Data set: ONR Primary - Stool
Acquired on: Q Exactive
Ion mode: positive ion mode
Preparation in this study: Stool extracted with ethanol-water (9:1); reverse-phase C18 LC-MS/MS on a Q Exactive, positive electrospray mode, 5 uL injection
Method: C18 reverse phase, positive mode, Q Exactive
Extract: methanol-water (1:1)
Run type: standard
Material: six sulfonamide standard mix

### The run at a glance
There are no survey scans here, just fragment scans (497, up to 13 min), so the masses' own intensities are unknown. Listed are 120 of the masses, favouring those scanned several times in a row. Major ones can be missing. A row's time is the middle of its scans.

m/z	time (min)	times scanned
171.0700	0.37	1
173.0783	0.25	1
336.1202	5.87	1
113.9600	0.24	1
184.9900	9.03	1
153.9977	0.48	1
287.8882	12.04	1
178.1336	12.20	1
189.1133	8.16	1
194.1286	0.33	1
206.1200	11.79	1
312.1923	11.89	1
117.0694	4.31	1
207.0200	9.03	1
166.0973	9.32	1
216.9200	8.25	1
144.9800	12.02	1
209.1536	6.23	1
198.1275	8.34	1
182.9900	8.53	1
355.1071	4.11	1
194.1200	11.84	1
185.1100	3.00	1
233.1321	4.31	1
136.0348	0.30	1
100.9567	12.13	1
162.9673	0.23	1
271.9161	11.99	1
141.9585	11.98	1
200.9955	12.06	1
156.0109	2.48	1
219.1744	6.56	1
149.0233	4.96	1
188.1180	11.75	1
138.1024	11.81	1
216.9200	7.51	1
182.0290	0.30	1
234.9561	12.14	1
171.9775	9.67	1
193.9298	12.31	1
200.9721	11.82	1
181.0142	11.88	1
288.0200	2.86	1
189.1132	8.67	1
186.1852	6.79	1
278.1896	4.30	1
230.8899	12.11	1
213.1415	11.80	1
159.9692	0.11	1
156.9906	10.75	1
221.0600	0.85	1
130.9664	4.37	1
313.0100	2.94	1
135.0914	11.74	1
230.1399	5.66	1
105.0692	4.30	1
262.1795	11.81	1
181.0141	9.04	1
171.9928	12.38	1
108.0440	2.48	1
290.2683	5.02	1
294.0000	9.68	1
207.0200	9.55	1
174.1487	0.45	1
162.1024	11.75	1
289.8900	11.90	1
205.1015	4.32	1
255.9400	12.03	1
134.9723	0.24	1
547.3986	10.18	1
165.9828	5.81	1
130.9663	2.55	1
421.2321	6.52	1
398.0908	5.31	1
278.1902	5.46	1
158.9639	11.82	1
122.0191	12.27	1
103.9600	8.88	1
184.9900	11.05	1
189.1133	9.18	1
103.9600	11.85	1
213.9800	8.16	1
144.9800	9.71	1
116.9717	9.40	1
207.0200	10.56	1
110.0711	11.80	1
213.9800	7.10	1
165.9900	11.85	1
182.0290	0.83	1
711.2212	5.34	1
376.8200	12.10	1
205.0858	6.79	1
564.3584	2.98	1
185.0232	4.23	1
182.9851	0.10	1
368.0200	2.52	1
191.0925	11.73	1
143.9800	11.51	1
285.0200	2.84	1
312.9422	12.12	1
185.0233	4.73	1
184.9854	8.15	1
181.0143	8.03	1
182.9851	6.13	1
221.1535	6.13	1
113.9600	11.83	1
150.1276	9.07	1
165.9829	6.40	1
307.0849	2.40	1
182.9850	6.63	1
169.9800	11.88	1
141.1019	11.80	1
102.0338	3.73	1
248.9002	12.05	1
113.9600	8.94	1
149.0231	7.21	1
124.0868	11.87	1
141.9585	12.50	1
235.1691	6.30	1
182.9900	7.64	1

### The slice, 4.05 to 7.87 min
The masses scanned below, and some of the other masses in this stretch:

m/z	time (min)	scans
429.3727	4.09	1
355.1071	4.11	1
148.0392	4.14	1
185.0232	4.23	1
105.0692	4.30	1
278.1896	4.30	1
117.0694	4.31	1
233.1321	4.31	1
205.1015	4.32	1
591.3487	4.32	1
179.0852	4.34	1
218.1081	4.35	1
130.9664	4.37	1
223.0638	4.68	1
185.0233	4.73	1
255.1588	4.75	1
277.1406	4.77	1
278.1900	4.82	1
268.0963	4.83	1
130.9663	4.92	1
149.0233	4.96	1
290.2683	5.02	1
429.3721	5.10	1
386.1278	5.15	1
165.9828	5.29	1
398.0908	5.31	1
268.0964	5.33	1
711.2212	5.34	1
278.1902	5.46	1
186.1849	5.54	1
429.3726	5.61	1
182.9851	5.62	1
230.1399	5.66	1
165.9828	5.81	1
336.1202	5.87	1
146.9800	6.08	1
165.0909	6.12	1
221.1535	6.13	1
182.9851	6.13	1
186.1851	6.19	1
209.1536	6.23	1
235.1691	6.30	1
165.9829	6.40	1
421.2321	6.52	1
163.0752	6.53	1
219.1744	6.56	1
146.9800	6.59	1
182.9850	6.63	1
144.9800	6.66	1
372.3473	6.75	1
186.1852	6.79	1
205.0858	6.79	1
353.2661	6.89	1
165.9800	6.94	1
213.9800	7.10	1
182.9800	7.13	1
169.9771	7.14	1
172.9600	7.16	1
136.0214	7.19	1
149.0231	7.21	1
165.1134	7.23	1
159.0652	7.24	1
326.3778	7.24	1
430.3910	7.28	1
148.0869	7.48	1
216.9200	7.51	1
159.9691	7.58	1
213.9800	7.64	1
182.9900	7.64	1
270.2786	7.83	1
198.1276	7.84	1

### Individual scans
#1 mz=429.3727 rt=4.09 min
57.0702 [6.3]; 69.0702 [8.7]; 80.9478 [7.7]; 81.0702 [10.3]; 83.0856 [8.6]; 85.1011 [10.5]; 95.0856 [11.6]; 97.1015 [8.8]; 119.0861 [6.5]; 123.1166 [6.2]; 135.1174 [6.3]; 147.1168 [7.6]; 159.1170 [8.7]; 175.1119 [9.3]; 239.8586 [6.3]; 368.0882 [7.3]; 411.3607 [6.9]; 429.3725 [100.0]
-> The ion is C29H49O2+. (p = 0.98). Class: Steroids and steroid derivatives.
Peaks:
57.0702 = C4H9+
69.0702 = C5H9+
81.0702 = C6H9+
83.0856 = C6H11+
85.1011 = C6H13+
95.0856 = C7H11+
97.1015 = C7H13+
119.0861 = C9H11+
123.1166 = C9H15+
135.1174 = C10H15+
147.1168 = C11H15+
159.1170 = C12H15+
175.1119 = C12H15O+
411.3607 = C29H47O+ (loss of H2O)
429.3725 = C29H49O2+ (precursor)

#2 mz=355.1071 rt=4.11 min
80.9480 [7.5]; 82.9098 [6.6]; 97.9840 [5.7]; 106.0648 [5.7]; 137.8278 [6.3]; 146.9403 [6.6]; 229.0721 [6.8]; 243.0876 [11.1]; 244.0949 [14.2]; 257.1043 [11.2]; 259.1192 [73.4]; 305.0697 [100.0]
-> C14H19N4O5S+; most likely C14H18N4O5S as [M+H]+. No structure assigned. (p = 0.93).
Peaks:
106.0648 = C7H8N+
229.0721 = C11H9N4O2+
243.0876 = C12H11N4O2+
244.0949 = C12H12N4O2+•
259.1192 = C13H15N4O2+ (loss of CH4O3S)
305.0697 = C13H13N4O3S+

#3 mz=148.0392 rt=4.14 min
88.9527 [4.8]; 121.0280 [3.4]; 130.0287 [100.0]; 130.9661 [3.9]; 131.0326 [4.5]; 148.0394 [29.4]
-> C8H6NO2+; most likely C8H5NO2 as [M+H]+. No structure assigned. (p = 1.00).
Chance of each structure for C8H5NO2 [M+H]+:
Phthalimide, O=C1N=C(O)c2ccccc21 0.13
Isatin, O=C1C(O)=Nc2ccccc21 0.05
3-imino-2-benzofuran-1-one, N=C1OC(=O)c2ccccc21 0.04
not listed 0.78

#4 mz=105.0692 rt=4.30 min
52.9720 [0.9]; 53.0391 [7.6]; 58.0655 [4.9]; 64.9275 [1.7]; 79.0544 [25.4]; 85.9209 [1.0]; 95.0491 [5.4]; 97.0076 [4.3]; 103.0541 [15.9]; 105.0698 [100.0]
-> The ion is C8H9+. (p = 1.00).
Peaks:
53.0391 = C4H5+ (loss of C4H4)
79.0544 = C6H7+ (loss of C2H2)
105.0698 = C8H9+ (precursor)

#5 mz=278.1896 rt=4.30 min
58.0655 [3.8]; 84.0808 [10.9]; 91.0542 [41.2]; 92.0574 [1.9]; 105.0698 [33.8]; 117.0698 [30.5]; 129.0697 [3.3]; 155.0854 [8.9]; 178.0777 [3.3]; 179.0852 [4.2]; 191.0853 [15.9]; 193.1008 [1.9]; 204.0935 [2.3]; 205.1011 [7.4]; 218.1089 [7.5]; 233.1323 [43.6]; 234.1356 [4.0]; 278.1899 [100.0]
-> Putatively Amitriptyline (C20H23N, [M+H]+): CN(C)CCC=C1c2ccccc2CCc2ccccc21. Belongs to Benzenoids / Dibenzocycloheptenes.
Peaks:
58.0655 = C3H8N+ dimethyliminium
84.0808 = C5H10N+ (loss of C15H14)
91.0542 = C7H7+ benzyl/tropylium
105.0698 = C8H9+ (loss of C12H15N)
117.0698 = C9H9+ (loss of C11H15N)
129.0697 = C10H9+ (loss of C10H15N)
155.0854 = C12H11+ (loss of C8H13N)
179.0852 = C14H11+ (loss of C6H13N)
191.0853 = C15H11+ (loss of C5H13N)
193.1008 = C15H13+ (loss of C5H11N)
205.1011 = C16H13+ (piece *C=C1c2ccccc2CCc2ccccc21)
218.1089 = C17H14+•
233.1323 = C18H17+ (loss of C2H7N)
278.1899 = C20H24N+ (precursor)

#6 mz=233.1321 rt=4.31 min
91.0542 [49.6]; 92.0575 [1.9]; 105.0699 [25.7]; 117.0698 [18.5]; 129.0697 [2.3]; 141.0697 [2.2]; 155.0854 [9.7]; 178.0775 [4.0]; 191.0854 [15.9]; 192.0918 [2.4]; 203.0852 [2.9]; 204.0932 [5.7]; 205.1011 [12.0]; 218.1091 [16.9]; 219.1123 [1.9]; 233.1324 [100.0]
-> The ion is C18H17+. (p = 1.00).
Peaks:
91.0542 = C7H7+ (loss of C11H10)
105.0699 = C8H9+ (loss of C10H8)
117.0698 = C9H9+ (loss of C9H8)
129.0697 = C10H9+ (loss of C8H8)
141.0697 = C11H9+ (loss of C7H8)
155.0854 = C12H11+ (loss of C6H6)
191.0854 = C15H11+ (loss of C3H6)
203.0852 = C16H11+ (loss of C2H6)
204.0932 = C16H12+•
205.1011 = C16H13+ (loss of C2H4)
218.1091 = C17H14+•
233.1324 = C18H17+ (precursor)

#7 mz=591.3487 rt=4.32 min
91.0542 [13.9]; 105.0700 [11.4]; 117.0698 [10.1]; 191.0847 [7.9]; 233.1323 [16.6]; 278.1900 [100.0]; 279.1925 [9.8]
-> Formula candidates: C29H55N2O6S2+ 0.12.

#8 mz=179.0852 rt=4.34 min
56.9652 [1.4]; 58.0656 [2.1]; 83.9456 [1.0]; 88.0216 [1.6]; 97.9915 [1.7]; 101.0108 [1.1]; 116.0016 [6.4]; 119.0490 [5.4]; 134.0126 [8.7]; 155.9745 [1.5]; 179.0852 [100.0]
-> Neutral losses: C3H9NO2 to 88.0216.

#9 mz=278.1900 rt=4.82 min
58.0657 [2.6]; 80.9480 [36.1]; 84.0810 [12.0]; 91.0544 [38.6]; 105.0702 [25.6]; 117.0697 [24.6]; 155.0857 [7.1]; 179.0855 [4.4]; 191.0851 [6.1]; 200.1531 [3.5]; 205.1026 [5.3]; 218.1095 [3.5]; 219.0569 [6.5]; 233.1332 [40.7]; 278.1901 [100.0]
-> The ion is C20H24N+. (p = 1.00). Class: Dibenzocycloheptenes.
Peaks:
58.0657 = C3H8N+
84.0810 = C5H10N+ (loss of C15H14)
91.0544 = C7H7+ (loss of C13H17N)
105.0702 = C8H9+ (loss of C12H15N)
117.0697 = C9H9+ (loss of C11H15N)
155.0857 = C12H11+ (loss of C8H13N)
179.0855 = C14H11+ (loss of C6H13N)
191.0851 = C15H11+ (loss of C5H13N)
233.1332 = C18H17+ (loss of C2H7N)
278.1901 = C20H24N+ (precursor)

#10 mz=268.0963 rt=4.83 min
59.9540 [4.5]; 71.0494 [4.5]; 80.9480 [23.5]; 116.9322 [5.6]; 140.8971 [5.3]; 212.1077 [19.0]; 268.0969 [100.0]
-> Ion formula probably C16H14NO3+.

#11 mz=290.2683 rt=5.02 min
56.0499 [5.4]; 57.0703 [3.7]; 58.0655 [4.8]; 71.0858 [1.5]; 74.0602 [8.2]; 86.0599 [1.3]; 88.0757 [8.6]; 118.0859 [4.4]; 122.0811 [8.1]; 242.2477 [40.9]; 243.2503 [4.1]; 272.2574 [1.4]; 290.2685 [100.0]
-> The ion is C16H36NO3+. (p = 0.99). Class: Organonitrogen compounds.
Peaks:
56.0499 = C3H6N+
57.0703 = C4H9+
58.0655 = C3H8N+
74.0602 = C3H8NO+
88.0757 = C4H10NO+
118.0859 = C5H12NO2+ (loss of C11H24O)
122.0811 = C4H12NO3+ (loss of C12H24)
242.2477 = C15H32NO+ (loss of CH4O2)
290.2685 = C16H36NO3+ (precursor)

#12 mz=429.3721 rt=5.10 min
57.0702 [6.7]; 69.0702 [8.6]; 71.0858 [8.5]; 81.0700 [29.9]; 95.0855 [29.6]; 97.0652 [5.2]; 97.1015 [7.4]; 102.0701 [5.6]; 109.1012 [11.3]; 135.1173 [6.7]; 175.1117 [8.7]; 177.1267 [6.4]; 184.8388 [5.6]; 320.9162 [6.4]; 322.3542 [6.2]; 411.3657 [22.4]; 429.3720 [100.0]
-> The ion is C29H49O2+. (p = 0.98). Class: Steroids and steroid derivatives. This scan alone may not settle the call.
Chance of each structure for C29H48O2 [M+H]+:
CCC(CCC(C)C1CCC2C3C(=O)C=C4CC(O)CCC4(C)C3CCC12C)C(C)C 0.28
Stigmastane-3,6-dione, CCC(CCC(C)C1CCC2C3CC(=O)C4CC(=O)CCC4(C)C3CCC12C)C(C)C 0.17
CCC(CCC(C)C1CCC2C3C(C=O)=C4CC(O)CCC4(C)C3CCC12C)C(C)C 0.14
CC(C)C(C)CCCC(C)C1CCC2C3CC=C4CC(=O)C(O)CC4(C)C3CCC12C 0.06
not listed 0.35
Peaks:
57.0702 = C4H9+
69.0702 = C5H9+
71.0858 = C5H11+
81.0700 = C6H9+
95.0855 = C7H11+
97.0652 = C6H9O+
97.1015 = C7H13+
109.1012 = C8H13+
135.1173 = C10H15+
175.1117 = C12H15O+
177.1267 = C12H17O+
429.3720 = C29H49O2+ (precursor)

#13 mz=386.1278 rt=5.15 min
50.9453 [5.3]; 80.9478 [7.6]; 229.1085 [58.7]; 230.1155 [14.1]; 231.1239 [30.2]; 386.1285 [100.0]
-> C18H20N5O3S+; most likely C18H19N5O3S as [M+H]+. No structure assigned. (p = 0.96). Class: Benzene and substituted derivatives.
Chance of each structure for C18H19N5O3S [M+H]+:
Nc1ccc(S(=O)(=O)Nc2nc3ccccc3nc2N2CCOCC2)cc1 0.11
not listed 0.89
Peaks:
229.1085 = C12H13N4O+ (loss of C6H7NO2S)
230.1155 = C12H14N4O+•
231.1239 = C12H15N4O+ (loss of C6H5NO2S)
386.1285 = C18H20N5O3S+ (precursor)

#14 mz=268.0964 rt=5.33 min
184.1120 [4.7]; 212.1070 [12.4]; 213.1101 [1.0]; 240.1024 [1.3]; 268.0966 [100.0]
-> The ion is C16H14NO3+. (p = 0.99). Class: Coumarins and derivatives.
Peaks:
184.1120 = C13H14N+ (loss of C3O3)
212.1070 = C14H14NO+ (loss of C2O2)
240.1024 = C15H14NO2+ (loss of CO)
268.0966 = C16H14NO3+ (precursor)

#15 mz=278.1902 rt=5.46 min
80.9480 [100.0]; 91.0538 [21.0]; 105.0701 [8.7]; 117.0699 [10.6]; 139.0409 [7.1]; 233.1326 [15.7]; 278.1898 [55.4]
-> The ion is C20H24N+.

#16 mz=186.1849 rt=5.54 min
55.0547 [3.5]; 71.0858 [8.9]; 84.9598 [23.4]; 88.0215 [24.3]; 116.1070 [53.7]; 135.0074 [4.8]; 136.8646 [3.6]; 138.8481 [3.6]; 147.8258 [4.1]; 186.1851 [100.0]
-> C11H24NO+; most likely C11H23NO as [M+H]+. No structure assigned. (p = 0.98).
Chance of each structure for C11H23NO [M+H]+:
CCC(C)CNC(=O)C(C)C(C)C (in silico) 0.12
N-[(2S)-2-methylbutyl]hexanamide, CCCCCC(=O)NCC(C)CC 0.08
3-methyl-N-(2-methylbutyl)pentanamide, CCC(C)CNC(=O)CC(C)CC 0.08
N-pentylhexanamide, CCCCCNC(=O)CCCCC 0.07
not listed 0.65
Peaks:
55.0547 = C4H7+ (loss of C7H17NO)
71.0858 = C5H11+ (loss of C6H13NO)
116.1070 = C6H14NO+ (loss of C5H10)
186.1851 = C11H24NO+ (precursor)

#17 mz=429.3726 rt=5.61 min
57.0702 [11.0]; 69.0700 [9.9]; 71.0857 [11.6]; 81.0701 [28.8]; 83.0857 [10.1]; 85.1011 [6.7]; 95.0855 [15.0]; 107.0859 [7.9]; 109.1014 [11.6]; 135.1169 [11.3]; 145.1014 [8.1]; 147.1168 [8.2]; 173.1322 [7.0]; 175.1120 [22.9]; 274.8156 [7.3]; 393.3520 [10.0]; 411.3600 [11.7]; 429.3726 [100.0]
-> The ion is C29H49O2+. (p = 1.00).
Peaks:
57.0702 = C4H9+
69.0700 = C5H9+
71.0857 = C5H11+
81.0701 = C6H9+
83.0857 = C6H11+
85.1011 = C6H13+
95.0855 = C7H11+
107.0859 = C8H11+
109.1014 = C8H13+
135.1169 = C10H15+
145.1014 = C11H13+
147.1168 = C11H15+
173.1322 = C13H17+
175.1120 = C12H15O+
393.3520 = C29H45+ (loss of 2 H2O)
429.3726 = C29H49O2+ (precursor)

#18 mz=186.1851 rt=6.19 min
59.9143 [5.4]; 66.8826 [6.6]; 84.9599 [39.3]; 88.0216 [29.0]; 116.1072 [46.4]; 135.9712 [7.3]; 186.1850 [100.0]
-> C11H24NO+; most likely C11H23NO as [M+H]+. No structure assigned.

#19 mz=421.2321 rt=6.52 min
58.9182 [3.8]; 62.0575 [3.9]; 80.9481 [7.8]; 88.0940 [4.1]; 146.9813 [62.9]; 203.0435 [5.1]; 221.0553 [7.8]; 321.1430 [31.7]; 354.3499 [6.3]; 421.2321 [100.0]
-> C18H39NaO7P+; most likely C18H39O7P as [M+Na]+. No structure assigned. (p = 0.98). Class: Organic phosphoric acids and derivatives.
Chance of each structure for C18H39O7P [M+Na]+:
Tri(butoxyethyl)phosphate, CCCCOCCOP(=O)(OCCOCCCC)OCCOCCCC 0.17
not listed 0.83
Peaks:
146.9813 = C2H5NaO4P+
203.0435 = C6H13NaO4P+
221.0553 = C6H15NaO5P+
321.1430 = C12H27NaO6P+ (loss of C6H12O)
421.2321 = C18H39NaO7P+ (precursor)

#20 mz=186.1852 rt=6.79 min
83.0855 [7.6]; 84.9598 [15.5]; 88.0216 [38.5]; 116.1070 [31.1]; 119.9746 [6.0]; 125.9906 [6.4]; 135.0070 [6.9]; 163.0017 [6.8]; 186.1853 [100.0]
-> Ion formula probably C11H24NO+.

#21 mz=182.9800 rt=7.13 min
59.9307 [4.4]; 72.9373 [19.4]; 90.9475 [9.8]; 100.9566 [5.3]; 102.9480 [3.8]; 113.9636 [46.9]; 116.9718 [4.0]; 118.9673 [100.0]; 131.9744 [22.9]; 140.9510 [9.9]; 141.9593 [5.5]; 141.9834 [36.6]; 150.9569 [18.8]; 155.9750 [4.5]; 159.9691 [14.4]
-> Likely inorganic or metal-containing ion. (p = 0.80)

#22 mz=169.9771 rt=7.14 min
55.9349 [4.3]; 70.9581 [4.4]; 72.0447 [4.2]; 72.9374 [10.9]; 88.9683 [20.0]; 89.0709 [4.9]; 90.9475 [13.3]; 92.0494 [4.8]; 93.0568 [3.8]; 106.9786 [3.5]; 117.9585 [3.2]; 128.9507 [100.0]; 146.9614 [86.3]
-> Likely inorganic or metal-containing ion. (p = 0.80)

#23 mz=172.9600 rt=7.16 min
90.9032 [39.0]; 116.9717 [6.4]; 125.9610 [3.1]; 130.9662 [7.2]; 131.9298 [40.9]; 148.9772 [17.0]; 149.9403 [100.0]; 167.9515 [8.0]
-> Likely inorganic or metal-containing ion. (p = 0.80)

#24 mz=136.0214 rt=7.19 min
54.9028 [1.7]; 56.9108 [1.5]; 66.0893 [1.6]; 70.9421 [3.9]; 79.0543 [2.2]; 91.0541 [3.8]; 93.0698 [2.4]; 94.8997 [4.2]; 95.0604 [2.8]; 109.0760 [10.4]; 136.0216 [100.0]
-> Unknown.

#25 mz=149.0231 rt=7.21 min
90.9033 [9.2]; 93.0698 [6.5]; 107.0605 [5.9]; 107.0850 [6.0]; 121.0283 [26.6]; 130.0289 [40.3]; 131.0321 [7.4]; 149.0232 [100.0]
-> Ion formula probably C8H5O3+.

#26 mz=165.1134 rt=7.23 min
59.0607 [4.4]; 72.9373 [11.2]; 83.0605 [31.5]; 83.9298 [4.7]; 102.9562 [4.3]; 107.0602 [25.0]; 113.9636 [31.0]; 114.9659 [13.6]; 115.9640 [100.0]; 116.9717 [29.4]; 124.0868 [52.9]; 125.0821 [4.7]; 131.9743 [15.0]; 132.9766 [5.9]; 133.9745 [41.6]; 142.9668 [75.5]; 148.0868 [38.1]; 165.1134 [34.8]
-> Ion formula probably C8H13N4+. Much of the strong signal is not assigned to this ion.

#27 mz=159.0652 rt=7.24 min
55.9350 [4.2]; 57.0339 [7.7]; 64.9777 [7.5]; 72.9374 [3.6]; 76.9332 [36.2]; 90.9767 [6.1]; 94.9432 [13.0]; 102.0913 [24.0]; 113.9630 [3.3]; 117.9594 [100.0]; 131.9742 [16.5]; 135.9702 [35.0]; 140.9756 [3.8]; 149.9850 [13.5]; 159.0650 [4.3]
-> Likely inorganic or metal-containing ion. This scan alone may not settle the call. (p = 0.78)

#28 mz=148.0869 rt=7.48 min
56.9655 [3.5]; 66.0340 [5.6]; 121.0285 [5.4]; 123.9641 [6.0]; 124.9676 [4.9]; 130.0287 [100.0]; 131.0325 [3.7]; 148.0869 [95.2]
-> Ion formula probably C8H10N3+. This scan alone may not settle the call.

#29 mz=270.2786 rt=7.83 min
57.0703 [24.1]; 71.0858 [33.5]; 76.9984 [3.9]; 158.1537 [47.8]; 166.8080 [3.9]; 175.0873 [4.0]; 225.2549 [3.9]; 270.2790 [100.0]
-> C17H36NO+; most likely C17H35NO as [M+H]+. No structure assigned. (p = 0.97).
Chance of each structure for C17H35NO [M+H]+:
N,N-bis(2-ethylhexyl)formamide, CCCCC(CC)CN(C=O)CC(CC)CCCC 0.28
N,N-dioctylformamide, CCCCCCCCN(C=O)CCCCCCCC 0.06
N-octylnonanamide, CCCCCCCCNC(=O)CCCCCCCC 0.04
not listed 0.62
Peaks:
57.0703 = C4H9+
71.0858 = C5H11+ (loss of C12H25NO)
158.1537 = C9H20NO+ (loss of C8H16)
270.2790 = C17H36NO+ (precursor)

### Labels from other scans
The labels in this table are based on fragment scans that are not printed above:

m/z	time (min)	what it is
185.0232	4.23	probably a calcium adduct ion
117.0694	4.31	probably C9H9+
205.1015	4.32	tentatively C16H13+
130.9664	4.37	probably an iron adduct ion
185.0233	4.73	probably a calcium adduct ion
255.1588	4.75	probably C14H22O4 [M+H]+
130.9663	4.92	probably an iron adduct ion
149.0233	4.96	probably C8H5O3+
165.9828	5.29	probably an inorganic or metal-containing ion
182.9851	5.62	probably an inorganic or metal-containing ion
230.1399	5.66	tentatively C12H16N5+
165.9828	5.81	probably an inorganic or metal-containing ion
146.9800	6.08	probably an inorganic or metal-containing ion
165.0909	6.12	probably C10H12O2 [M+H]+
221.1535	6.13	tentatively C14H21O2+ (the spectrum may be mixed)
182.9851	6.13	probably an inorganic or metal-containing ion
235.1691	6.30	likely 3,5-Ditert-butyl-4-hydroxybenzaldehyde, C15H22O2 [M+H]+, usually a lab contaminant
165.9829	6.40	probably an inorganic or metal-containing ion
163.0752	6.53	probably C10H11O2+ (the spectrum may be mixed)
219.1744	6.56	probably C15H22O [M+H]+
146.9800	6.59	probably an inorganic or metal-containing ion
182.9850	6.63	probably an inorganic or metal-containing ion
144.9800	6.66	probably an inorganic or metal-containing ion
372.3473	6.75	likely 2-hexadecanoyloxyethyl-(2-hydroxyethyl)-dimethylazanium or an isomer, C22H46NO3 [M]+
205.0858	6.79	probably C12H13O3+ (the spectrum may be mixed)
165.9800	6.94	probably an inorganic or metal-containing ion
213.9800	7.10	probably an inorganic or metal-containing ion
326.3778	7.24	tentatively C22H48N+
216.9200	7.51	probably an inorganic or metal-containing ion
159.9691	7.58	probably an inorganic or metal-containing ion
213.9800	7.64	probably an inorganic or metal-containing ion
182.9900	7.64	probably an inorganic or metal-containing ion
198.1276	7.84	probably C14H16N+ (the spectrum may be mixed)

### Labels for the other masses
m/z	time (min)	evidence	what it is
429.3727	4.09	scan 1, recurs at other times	C29H49O2+ (perhaps background, or a peak's tail)
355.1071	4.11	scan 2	probably C14H18N4O5S [M+H]+
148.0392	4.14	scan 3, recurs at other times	probably C8H5NO2 [M+H]+ (perhaps background, or a peak's tail)
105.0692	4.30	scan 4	C8H9+
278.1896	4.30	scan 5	putatively Amitriptyline, C20H23N [M+H]+
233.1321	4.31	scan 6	C18H17+
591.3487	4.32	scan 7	not assigned
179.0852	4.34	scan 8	not assigned
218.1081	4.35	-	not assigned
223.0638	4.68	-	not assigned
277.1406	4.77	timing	probably [M+Na]+ of the molecule that gives 255.1588 (C14H22O4)
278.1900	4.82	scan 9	C20H24N+
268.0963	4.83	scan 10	tentatively C16H14NO3+
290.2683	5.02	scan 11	C16H36NO3+
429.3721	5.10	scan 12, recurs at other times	probably C29H49O2+ (perhaps background, or a peak's tail)
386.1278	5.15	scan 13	probably C18H19N5O3S [M+H]+
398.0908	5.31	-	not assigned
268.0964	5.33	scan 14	C16H14NO3+
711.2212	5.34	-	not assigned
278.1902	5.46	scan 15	probably C20H24N+
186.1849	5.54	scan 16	probably C11H23NO [M+H]+
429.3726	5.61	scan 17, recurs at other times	C29H49O2+ (perhaps background, or a peak's tail)
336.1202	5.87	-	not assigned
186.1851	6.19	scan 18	probably C11H23NO [M+H]+
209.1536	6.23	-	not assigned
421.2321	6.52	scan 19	probably C18H39O7P [M+Na]+
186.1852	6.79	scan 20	tentatively C11H24NO+
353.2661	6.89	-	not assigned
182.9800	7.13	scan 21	probably an inorganic or metal-containing ion
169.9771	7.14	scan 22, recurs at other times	probably an inorganic or metal-containing ion (perhaps background, or a peak's tail)
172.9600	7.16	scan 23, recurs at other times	probably an inorganic or metal-containing ion (perhaps background, or a peak's tail)
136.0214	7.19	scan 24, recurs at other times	not assigned (perhaps background, or a peak's tail)
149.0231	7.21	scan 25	tentatively C8H5O3+
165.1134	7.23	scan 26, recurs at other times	tentatively C8H13N4+ (the spectrum may be mixed) (perhaps background, or a peak's tail)
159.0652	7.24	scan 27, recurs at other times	probably an inorganic or metal-containing ion (perhaps background, or a peak's tail)
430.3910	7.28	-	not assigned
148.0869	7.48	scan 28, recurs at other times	tentatively C8H10N3+ (perhaps background, or a peak's tail)
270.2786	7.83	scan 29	probably C17H35NO [M+H]+

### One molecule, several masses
- At 4.75 min, 2 masses probably come from one molecule, C14H22O4: 255.1588 [M+H]+ and 277.1406 [M+Na]+.